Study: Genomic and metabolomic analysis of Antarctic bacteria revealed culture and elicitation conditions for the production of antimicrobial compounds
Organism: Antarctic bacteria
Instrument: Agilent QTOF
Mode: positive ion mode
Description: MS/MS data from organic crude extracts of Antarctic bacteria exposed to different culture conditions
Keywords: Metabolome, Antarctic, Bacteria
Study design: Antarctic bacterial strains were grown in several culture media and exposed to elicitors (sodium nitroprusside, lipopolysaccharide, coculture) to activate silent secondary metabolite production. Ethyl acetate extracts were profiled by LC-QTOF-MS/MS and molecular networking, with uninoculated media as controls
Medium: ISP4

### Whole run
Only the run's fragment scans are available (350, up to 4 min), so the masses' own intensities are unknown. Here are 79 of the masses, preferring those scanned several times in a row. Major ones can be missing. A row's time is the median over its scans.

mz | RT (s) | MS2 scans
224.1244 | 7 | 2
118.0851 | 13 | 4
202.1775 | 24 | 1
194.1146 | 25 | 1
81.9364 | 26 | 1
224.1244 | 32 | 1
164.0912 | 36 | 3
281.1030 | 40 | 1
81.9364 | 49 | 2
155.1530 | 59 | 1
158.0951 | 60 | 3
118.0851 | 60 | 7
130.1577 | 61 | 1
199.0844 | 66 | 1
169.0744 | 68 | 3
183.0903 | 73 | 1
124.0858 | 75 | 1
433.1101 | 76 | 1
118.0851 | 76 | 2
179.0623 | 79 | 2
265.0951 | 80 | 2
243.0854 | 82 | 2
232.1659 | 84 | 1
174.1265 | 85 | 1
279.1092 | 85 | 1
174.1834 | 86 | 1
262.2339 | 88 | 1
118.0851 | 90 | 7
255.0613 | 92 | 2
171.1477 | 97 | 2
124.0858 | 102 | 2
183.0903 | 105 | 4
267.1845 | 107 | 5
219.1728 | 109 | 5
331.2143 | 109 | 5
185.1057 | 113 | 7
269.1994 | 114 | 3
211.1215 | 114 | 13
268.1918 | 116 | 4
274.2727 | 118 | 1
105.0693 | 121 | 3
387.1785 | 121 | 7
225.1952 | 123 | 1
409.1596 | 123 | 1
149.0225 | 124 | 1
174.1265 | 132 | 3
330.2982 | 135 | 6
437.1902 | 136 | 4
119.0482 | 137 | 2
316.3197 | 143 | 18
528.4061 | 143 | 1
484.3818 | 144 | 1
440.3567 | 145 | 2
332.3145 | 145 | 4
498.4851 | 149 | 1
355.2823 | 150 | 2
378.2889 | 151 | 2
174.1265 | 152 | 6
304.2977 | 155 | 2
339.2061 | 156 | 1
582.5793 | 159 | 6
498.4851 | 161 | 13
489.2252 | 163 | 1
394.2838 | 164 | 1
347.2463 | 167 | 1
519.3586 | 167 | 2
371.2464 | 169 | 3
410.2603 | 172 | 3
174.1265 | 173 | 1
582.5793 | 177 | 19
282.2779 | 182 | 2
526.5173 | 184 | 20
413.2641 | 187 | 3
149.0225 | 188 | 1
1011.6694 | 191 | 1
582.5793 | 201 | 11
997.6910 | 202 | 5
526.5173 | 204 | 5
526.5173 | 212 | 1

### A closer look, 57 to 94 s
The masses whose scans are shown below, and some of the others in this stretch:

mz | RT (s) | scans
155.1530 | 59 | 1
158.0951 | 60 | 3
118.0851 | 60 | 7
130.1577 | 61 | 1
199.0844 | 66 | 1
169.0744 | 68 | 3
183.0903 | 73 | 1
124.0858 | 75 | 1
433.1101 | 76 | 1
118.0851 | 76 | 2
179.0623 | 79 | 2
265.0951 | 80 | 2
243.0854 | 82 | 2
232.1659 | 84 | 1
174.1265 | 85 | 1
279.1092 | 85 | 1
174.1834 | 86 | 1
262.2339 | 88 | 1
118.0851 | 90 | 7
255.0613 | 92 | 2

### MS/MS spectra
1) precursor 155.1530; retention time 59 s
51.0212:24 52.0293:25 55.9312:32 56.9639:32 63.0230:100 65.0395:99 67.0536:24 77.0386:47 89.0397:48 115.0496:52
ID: Peaks explained: 77.0386 C6H5+, 67.0536 C5H7+, 65.0395 C5H5+, 63.0230 C5H3+, 51.0212 C4H3+. Best ion formula, uncertain: C9H19N2+.

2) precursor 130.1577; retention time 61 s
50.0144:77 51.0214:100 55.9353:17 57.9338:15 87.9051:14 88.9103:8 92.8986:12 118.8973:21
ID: Composition C8H20N+; not identified further. A better scan would help confirm this. Much of the strong signal is not assigned to this ion.

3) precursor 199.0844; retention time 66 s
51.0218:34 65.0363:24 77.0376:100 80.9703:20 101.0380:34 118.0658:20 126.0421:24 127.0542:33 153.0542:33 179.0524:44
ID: Likely formula C12H10N2O ([M+H]+, ion C12H11N2O+). A better scan would help confirm this.

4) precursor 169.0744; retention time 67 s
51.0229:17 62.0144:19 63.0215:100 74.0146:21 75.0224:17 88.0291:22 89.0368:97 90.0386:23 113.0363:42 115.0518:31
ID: Fragment formulas: 89.0368 C7H5+, 63.0215 C5H3+, 51.0229 C4H3+. Tentatively Norharman, c1ccc2c(c1)[nH]c1cnccc12 (C11H8N2, [M+H]+).
Candidates for C11H8N2 [M+H]+, with the chance of each:
- Norharman, c1ccc2c(c1)[nH]c1cnccc12 0.52
- C1=Cc2c[nH]c3cccc(c23)C=N1 0.04
- other 0.44

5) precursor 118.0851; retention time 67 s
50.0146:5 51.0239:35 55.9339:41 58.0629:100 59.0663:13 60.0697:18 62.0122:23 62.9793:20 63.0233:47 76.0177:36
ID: Composition C5H12NO2+; not identified further. A better scan would help confirm this. Much of the strong signal is not assigned to this ion.

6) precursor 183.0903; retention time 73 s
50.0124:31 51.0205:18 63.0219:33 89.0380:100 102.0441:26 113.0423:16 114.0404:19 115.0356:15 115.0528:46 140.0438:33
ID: Composition C12H11N2+; not identified further. A better scan would help confirm this. Much of the strong signal is not assigned to this ion.

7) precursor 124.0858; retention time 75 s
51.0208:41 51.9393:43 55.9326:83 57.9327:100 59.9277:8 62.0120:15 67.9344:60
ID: Likely inorganic or metal-containing ion.

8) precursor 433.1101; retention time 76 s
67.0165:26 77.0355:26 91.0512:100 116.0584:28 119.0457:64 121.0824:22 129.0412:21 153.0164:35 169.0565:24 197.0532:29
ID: Composition C21H21O10+; not identified further. A better scan would help confirm this. Much of the strong signal is not assigned to this ion.

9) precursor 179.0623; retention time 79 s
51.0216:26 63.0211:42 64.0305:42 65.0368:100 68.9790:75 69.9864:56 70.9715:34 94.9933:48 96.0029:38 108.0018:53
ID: Tentatively N,N-dimethyl-1,3-benzothiazol-2-amine, CN(C)c1nc2ccccc2s1 (C9H10N2S, [M+H]+).
Candidates for C9H10N2S [M+H]+, with the chance of each:
- N,N-dimethyl-1,3-benzothiazol-2-amine, CN(C)c1nc2ccccc2s1 0.61
- other 0.39

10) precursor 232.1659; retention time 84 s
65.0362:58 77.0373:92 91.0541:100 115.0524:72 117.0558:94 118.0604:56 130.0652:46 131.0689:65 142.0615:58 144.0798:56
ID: Formula: undetermined. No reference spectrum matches.

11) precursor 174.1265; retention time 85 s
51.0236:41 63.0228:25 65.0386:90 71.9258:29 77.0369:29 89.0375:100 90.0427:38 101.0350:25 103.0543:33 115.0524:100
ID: Losses from the precursor: C3H9N to 115.0524. Tentatively 2,2,4-Trimethyl-1,2-dihydroquinoline, CC1=CC(C)(C)Nc2ccccc21 (C12H15N, [M+H]+).
Candidates for C12H15N [M+H]+, with the chance of each:
- 2,2,4-Trimethyl-1,2-dihydroquinoline, CC1=CC(C)(C)Nc2ccccc21 0.54
- other 0.46

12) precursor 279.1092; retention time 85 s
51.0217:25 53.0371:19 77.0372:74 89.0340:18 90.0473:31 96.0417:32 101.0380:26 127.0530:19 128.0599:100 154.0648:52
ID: Best ion formula, uncertain: C15H16N2NaO2+. Another ion of the same compound would help confirm this.

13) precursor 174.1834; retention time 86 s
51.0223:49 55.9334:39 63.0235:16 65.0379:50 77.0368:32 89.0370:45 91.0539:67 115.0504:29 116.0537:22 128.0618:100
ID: Best ion formula, uncertain: C10H24NO+. A better scan would help confirm this. Much of the strong signal is not assigned to this ion.

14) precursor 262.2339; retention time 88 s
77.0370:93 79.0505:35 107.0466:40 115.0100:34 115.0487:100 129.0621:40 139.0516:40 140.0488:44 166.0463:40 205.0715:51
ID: Best ion formula, uncertain: C14H32NO3+. A better scan would help confirm this. Much of the strong signal is not assigned to this ion.

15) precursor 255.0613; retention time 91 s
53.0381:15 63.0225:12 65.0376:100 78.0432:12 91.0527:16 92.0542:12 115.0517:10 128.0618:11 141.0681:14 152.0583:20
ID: Tentatively Daidzein, O=c1c(-c2ccc(O)cc2)coc2cc(O)ccc12 (C15H10O4, [M+H]+). A better scan would help confirm this.
Candidates for C15H10O4 [M+H]+, with the chance of each:
- Daidzein, O=c1c(-c2ccc(O)cc2)coc2cc(O)ccc12 0.56
- other 0.44

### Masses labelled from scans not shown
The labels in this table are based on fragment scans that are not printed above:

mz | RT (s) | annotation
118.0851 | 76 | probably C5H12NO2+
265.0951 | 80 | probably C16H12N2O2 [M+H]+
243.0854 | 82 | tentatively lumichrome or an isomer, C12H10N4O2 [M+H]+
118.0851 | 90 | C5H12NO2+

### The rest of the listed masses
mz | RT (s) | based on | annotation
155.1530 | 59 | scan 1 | tentatively C9H19N2+
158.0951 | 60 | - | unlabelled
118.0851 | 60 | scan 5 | probably C5H12NO2+ (the spectrum may be mixed)
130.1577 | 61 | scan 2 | probably C8H20N+ (the spectrum may be mixed)
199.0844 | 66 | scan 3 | probably C12H10N2O [M+H]+
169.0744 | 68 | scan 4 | tentatively Norharman, C11H8N2 [M+H]+
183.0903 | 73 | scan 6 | probably C12H11N2+ (the spectrum may be mixed)
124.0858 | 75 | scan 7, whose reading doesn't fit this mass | unlabelled
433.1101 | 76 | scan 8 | probably C21H21O10+ (the spectrum may be mixed)
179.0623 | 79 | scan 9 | tentatively N,N-dimethyl-1,3-benzothiazol-2-amine, C9H10N2S [M+H]+, usually a lab contaminant
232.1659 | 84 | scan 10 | unlabelled
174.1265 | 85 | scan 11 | tentatively 2,2,4-Trimethyl-1,2-dihydroquinoline, C12H15N [M+H]+, usually a lab contaminant
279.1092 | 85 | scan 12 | tentatively C15H16N2NaO2+
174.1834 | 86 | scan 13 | tentatively C10H24NO+ (the spectrum may be mixed)
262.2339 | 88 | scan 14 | tentatively C14H32NO3+ (the spectrum may be mixed)
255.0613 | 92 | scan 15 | tentatively Daidzein, C15H10O4 [M+H]+